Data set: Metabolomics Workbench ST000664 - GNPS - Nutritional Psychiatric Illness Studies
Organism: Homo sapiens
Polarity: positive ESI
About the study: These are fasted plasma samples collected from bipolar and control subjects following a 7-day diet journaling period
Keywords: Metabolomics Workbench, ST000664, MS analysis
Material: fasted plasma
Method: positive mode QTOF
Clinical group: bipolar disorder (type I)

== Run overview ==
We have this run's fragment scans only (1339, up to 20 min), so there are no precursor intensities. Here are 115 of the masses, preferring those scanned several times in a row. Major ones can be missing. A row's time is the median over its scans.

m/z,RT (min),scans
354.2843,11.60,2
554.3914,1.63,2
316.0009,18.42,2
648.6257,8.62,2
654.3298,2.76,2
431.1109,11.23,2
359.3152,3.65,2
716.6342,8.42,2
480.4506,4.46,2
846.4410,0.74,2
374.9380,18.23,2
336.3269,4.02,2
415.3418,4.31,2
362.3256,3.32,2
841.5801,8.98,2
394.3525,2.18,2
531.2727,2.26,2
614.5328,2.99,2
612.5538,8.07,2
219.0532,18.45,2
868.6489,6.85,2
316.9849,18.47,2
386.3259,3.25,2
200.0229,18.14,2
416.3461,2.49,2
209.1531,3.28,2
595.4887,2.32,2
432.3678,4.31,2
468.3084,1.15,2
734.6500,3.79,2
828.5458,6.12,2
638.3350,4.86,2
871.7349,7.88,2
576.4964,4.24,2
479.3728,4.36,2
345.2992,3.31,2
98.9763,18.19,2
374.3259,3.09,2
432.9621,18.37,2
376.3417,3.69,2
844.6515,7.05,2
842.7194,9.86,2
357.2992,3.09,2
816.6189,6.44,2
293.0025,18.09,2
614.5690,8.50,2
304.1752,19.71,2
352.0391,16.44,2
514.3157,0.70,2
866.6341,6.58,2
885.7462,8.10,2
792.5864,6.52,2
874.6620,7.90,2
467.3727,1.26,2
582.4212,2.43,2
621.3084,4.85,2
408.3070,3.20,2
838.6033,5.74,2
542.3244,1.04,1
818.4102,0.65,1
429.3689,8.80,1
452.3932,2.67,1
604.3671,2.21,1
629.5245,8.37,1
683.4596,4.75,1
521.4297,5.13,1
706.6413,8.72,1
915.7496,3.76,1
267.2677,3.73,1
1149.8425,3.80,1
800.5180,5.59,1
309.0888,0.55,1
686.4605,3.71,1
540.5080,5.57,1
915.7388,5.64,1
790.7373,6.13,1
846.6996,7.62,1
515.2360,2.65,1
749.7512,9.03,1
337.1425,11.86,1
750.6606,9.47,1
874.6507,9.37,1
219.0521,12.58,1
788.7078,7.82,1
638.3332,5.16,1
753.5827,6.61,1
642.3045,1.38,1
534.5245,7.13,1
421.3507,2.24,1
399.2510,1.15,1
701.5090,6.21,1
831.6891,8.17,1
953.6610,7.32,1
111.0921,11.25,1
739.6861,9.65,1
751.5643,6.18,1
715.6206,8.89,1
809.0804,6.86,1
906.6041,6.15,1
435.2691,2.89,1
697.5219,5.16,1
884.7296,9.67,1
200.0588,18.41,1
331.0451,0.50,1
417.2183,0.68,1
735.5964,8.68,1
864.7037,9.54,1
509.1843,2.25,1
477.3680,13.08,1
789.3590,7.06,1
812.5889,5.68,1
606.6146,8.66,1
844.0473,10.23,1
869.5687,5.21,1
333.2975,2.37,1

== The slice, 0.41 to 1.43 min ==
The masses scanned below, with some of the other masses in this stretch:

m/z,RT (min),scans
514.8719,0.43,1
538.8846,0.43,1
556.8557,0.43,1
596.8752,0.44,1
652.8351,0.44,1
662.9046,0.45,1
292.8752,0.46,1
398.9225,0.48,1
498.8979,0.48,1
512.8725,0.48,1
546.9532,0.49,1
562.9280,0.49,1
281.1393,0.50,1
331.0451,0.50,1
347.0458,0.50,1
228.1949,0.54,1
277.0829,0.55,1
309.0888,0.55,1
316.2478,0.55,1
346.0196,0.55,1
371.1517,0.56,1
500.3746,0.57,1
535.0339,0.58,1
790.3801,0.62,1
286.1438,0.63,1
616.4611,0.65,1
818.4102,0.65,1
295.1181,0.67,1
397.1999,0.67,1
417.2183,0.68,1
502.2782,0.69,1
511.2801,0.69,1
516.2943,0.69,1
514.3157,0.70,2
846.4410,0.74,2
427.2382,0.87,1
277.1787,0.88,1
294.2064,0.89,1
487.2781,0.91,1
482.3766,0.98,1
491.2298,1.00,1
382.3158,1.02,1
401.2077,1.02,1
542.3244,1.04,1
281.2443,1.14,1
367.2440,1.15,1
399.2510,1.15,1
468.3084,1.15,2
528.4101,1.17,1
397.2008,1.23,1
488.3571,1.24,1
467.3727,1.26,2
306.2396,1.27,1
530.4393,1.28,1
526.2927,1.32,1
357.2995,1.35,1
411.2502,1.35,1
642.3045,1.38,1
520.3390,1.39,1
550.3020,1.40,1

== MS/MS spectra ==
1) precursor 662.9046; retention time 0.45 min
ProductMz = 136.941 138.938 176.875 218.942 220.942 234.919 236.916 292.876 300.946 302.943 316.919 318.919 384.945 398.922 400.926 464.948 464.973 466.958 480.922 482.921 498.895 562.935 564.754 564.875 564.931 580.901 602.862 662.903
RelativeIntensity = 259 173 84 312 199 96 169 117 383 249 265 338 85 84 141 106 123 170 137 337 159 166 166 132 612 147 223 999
Reads as inorganic or metal-containing ion. Estimated probability 0.80.

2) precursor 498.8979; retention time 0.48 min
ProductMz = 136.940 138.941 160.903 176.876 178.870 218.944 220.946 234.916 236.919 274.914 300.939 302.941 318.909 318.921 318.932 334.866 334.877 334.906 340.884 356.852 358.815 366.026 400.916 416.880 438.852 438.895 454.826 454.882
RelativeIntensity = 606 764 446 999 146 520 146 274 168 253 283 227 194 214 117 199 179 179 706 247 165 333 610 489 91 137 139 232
Reads as salt cluster ion. This scan alone may not settle the call. Estimated probability 0.70.

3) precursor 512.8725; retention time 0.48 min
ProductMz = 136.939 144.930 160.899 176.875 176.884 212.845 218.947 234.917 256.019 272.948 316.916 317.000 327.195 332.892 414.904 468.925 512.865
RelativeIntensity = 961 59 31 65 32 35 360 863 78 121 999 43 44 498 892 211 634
Reads as inorganic or metal-containing ion. Estimated probability 0.80.

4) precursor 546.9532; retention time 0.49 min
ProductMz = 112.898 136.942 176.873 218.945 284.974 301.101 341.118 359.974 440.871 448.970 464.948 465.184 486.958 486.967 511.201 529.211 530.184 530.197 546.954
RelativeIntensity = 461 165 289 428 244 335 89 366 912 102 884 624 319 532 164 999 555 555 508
Reads as inorganic or metal-containing ion. This scan alone may not settle the call. Estimated probability 0.69.

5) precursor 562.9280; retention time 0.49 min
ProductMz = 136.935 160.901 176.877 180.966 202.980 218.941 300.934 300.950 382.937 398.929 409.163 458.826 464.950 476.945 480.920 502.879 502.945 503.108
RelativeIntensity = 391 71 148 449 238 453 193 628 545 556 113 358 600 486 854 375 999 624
Reads as inorganic or metal-containing ion. This scan alone may not settle the call. Estimated probability 0.72.

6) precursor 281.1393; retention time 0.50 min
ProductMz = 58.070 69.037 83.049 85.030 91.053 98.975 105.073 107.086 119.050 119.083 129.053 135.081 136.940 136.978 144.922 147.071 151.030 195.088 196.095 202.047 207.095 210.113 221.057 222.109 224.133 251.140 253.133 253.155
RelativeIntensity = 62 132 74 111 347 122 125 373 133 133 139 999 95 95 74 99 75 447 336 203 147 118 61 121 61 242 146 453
Neutral losses: C6H10O4 to 135.081. Small ions: 107.086 C8H11+, 85.030 C4H5O2+.

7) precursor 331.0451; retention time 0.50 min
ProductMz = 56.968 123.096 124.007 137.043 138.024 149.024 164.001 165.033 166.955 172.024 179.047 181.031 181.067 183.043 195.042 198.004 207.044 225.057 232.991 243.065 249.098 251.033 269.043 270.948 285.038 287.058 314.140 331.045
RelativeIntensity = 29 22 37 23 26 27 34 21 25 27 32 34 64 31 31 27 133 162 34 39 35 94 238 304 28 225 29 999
Ion formula probably C16H11O8+. This scan alone may not settle the call. Estimated probability 0.78.
Assigned peaks: 149.024: C8H5O3+ loss of C8H6O5 | 181.067: C13H9O+ loss of C3H2O7 | 225.057: C14H9O3+ loss of C2H2O5 | 243.065: C14H11O4+ loss of C2O4 | 269.043: C15H9O5+ loss of CH2O3 | 285.038: C15H9O6+ loss of CH2O2 | 287.058: C15H11O6+ loss of CO2 | 331.045: C16H11O8+ (precursor)
Chance of each structure for C16H10O8 [M+H]+: 2-(2,6-dicarboxyphenyl)benzene-1,3-dicarboxylic acid, O=C(O)c1cccc(C(=O)O)c1-c1c(C(=O)O)cccc1C(=O)O (11%) | not listed (89%)

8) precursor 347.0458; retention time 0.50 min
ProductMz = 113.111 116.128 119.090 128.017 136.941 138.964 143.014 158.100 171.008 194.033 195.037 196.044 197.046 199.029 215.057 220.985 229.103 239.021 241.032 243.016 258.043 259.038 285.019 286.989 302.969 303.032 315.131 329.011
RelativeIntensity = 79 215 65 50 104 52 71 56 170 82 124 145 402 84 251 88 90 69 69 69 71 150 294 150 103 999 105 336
Ion formula probably C17H13ClKN4+. Another ion of the same compound would help confirm this.

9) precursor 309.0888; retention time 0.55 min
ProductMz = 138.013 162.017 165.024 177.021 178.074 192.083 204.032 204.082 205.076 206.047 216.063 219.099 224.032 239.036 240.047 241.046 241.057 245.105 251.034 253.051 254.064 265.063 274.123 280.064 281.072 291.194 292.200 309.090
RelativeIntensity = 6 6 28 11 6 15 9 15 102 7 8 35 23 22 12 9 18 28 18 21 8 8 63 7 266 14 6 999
Tentatively alprazolam, Cc1nnc2n1-c1ccc(Cl)cc1C(c1ccccc1)=NC2 or a related isomer (C17H13ClN4, [M+H]+). Estimated probability 0.58. Class: Benzodiazepines.
Assigned peaks: 177.021: C9H6ClN2+ loss of C8H8N2 | 192.083: C14H10N+ loss of C3H4ClN3 | 204.082: C15H10N+ loss of C2H4ClN3 | 205.076: C14H9N2+ loss of C3H5ClN2 | 239.036: C14H8ClN2+ loss of C3H6N2 | 309.090: C17H14ClN4+ (precursor)
Chance of each structure for C17H13ClN4 [M+H]+: alprazolam, Cc1nnc2n1-c1ccc(Cl)cc1C(c1ccccc1)=NC2 (46%) | Clc1ccc2c(c1)C(c1ccccc1)=NCC1=NN=CCN12 (9%) | not listed (45%)

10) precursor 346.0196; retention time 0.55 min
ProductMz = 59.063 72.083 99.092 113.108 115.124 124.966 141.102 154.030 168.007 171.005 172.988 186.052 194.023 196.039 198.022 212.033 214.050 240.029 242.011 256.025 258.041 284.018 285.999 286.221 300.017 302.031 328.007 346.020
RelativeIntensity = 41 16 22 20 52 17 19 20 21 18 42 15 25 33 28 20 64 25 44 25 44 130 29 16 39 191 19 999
Reads as metal adduct ion. Estimated probability 0.65.

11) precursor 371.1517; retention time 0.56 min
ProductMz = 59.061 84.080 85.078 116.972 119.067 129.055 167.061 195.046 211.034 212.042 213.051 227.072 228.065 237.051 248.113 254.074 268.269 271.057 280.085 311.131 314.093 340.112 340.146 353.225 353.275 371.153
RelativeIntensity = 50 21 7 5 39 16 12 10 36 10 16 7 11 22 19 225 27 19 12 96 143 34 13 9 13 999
Ion formula probably C19H23N4O2S+. Another ion of the same compound would help confirm this. Estimated probability 0.57.
Assigned peaks: 59.061: C2H7N2+ | 84.080: C5H10N+ | 211.034: C12H7N2S+ loss of C7H16N2O2 | 248.113: C14H18NOS+ loss of C5H5N3O | 254.074: C14H12N3S+ loss of C5H11NO2 | 271.057: C14H11N2O2S+ loss of C5H12N2 | 311.131: C17H19N4S+ loss of C2H4O2 | 340.112: C18H18N3O2S+ loss of CH5N | 371.153: C19H23N4O2S+ (precursor)

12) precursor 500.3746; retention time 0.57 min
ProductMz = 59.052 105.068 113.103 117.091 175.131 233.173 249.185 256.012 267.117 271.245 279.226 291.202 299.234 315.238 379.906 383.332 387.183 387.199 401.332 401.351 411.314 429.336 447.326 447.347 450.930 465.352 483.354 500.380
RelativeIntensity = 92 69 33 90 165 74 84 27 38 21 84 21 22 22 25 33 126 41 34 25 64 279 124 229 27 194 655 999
Tentatively PPG (8), CC(O)COC(C)COC(C)COC(C)COC(C)COC(C)COC(C)COC(C)CO or a related isomer (C24H50O9, [M+NH4]+).

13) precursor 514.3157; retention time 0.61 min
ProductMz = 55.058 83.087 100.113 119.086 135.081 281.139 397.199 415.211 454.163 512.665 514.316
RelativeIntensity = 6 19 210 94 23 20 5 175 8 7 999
Formula candidates: C30H44NO6+, score 0.27. Small ions: 119.086 C9H11+, 100.113 C6H14N+, 83.087 C6H11+.

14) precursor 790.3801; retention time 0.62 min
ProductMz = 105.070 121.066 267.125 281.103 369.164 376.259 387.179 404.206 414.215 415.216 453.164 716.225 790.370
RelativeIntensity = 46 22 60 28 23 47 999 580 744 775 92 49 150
Ion formula probably C44H56NO12+. Another ion of the same compound would help confirm this. Estimated probability 0.68.
Assigned peaks: 105.070: C8H9+ | 267.125: C14H19O5+ | 404.206: C22H30NO6+ | 414.215: C20H32NO8+

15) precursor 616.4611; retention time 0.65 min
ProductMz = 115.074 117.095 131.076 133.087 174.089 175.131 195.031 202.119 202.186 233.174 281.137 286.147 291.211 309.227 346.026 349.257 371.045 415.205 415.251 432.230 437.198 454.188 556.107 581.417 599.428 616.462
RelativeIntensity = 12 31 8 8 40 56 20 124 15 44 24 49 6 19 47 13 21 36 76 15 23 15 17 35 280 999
The ion is C30H66NO11+. This scan alone may not settle the call.

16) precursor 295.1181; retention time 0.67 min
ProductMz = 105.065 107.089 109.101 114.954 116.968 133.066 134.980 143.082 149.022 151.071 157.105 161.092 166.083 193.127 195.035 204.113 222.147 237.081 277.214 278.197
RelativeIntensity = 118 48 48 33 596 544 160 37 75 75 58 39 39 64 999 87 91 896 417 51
Neutral losses: C6H10O5 to 133.066. Small ions: 105.065 C3H9N2O2+.

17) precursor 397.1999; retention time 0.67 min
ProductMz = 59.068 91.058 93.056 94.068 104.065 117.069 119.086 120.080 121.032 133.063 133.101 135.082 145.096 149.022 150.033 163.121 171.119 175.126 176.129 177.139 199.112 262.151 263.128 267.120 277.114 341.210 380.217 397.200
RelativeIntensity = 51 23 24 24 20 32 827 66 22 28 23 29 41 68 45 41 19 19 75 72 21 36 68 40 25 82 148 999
The ion is C24H29O5+. This scan alone may not settle the call. Estimated probability 0.96.
Assigned peaks: 119.086: C9H11+ | 149.022: C8H5O3+ | 263.128: C15H19O4+ loss of C9H10O | 267.120: C21H15+ | 341.210: C22H29O3+ loss of C2O2 | 397.200: C24H29O5+ (precursor)

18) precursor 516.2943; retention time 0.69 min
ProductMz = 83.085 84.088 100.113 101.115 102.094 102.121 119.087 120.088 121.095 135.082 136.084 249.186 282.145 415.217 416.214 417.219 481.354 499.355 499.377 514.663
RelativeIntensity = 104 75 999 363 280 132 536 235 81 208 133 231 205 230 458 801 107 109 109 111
Small ions: 119.087 C9H11+, 100.113 C6H14N+, 83.085 C6H11+.

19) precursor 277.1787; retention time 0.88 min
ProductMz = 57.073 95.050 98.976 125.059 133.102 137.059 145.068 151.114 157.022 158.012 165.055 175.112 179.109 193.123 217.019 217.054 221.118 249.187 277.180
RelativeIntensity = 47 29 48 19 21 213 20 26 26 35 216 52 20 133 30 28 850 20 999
Ion C17H25O3+, likely [M+H]+ of C17H24O3; structure open. Estimated probability 0.86.
Assigned peaks: 137.059: C8H9O2+ loss of C9H16O | 165.055: C9H9O3+ loss of C8H16 | 175.112: C12H15O+ loss of C5H10O2 | 193.123: C12H17O2+ loss of C5H8O | 221.118: C13H17O3+ loss of C4H8 | 277.180: C17H25O3+ (precursor)

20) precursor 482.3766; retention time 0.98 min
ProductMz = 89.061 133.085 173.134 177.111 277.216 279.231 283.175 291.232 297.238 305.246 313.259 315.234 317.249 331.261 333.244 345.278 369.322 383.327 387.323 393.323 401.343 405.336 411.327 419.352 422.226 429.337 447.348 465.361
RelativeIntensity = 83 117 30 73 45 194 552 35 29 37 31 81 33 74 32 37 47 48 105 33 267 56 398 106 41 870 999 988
Ion C28H52NO5+, likely [M+NH4]+ of C28H48O5; structure open. Estimated probability 0.83.
Assigned peaks: 277.216: C18H29O2+ | 279.231: C18H31O2+ | 401.343: C27H45O2+ | 405.336: C26H45O3+ loss of C2H7NO2 | 411.327: C28H43O2+ | 419.352: C27H47O3+ loss of CH5NO2 | 429.337: C28H45O3+ loss of 2 H2O + NH3 | 447.348: C28H47O4+ loss of H2O + NH3 | 465.361: C28H49O5+ loss of NH3

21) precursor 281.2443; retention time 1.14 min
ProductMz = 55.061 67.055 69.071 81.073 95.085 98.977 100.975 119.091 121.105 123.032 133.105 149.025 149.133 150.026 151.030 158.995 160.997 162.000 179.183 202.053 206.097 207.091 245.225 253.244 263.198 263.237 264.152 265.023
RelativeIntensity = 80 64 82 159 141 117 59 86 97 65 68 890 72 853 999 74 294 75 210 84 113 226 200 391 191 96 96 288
The ion is C18H33O2+. This scan alone may not settle the call. Some main peaks are unassigned, so the spectrum may be mixed.

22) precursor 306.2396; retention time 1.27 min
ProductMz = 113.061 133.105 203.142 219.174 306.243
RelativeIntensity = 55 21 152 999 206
The ion is C19H32NO2+. Estimated probability 0.99.
Assigned peaks: 113.061: C6H9O2+ loss of C13H23N | 203.142: C14H19O+ loss of C5H13NO | 219.174: C15H23O+ loss of C4H9NO | 306.243: C19H32NO2+ (precursor)

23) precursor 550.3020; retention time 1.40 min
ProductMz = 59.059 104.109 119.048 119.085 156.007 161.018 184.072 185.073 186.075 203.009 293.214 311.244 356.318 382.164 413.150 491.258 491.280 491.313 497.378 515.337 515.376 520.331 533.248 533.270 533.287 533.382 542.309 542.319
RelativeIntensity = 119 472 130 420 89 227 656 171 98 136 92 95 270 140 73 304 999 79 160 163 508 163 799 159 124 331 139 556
Small ions: 104.109 C5H14NO+, 59.059 C2H7N2+.

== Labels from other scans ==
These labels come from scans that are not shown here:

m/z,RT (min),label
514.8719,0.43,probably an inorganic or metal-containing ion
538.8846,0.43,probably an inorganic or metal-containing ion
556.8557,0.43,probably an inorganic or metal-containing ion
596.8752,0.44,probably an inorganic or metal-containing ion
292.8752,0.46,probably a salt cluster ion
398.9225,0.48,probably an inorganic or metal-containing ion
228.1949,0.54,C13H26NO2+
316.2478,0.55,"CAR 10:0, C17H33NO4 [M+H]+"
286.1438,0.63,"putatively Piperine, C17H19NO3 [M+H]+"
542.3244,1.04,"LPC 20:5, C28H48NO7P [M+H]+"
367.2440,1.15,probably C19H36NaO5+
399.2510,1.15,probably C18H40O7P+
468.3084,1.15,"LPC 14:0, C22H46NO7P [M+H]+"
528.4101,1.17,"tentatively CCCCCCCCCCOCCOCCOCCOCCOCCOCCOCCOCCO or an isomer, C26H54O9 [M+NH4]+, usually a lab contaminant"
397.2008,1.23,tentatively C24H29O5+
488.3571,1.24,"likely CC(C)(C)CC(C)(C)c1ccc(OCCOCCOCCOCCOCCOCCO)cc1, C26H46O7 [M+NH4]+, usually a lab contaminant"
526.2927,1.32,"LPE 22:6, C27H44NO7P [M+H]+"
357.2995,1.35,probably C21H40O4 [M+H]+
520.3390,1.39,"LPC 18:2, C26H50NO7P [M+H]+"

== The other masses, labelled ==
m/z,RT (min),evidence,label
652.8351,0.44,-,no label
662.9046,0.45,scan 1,probably an inorganic or metal-containing ion
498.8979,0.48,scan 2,probably a salt cluster ion
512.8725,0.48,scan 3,probably an inorganic or metal-containing ion
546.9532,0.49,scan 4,probably an inorganic or metal-containing ion
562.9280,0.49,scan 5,probably an inorganic or metal-containing ion
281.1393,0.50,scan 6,no label
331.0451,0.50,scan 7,tentatively C16H11O8+
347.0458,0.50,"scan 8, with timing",probably [M+K]+ of the molecule that gives 309.0888 (tentatively alprazolam or an isomer)
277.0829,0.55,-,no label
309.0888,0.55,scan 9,"tentatively alprazolam or an isomer, C17H13ClN4 [M+H]+"
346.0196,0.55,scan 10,probably a metal adduct ion
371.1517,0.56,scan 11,tentatively C19H23N4O2S+
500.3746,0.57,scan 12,"tentatively PPG (8) or an isomer, C24H50O9 [M+NH4]+, usually a lab contaminant"
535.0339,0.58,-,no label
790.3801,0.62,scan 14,tentatively C44H56NO12+
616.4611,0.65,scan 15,probably C30H66NO11+
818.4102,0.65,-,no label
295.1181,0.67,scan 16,no label
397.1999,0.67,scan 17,probably C24H29O5+
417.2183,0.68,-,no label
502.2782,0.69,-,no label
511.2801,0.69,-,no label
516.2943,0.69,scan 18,no label
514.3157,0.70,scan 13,no label
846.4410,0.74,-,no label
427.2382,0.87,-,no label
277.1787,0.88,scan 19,probably C17H24O3 [M+H]+
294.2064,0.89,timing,probably [M+NH4]+ of the molecule that gives 277.1787 (C17H24O3)
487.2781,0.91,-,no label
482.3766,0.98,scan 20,probably C28H48O5 [M+NH4]+
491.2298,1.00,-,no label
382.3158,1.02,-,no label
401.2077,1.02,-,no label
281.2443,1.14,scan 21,probably C18H33O2+ (the spectrum may be mixed)
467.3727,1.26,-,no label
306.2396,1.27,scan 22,C19H32NO2+
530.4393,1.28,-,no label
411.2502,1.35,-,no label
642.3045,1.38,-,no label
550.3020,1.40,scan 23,no label

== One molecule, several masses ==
- At 0.55 min, 2 masses probably come from one molecule, tentatively alprazolam or an isomer (C17H13ClN4): 309.0888 [M+H]+ and 347.0458 [M+K]+.
- At 0.88 min, 2 masses probably come from one molecule, C17H24O3: 277.1787 [M+H]+ and 294.2064 [M+NH4]+.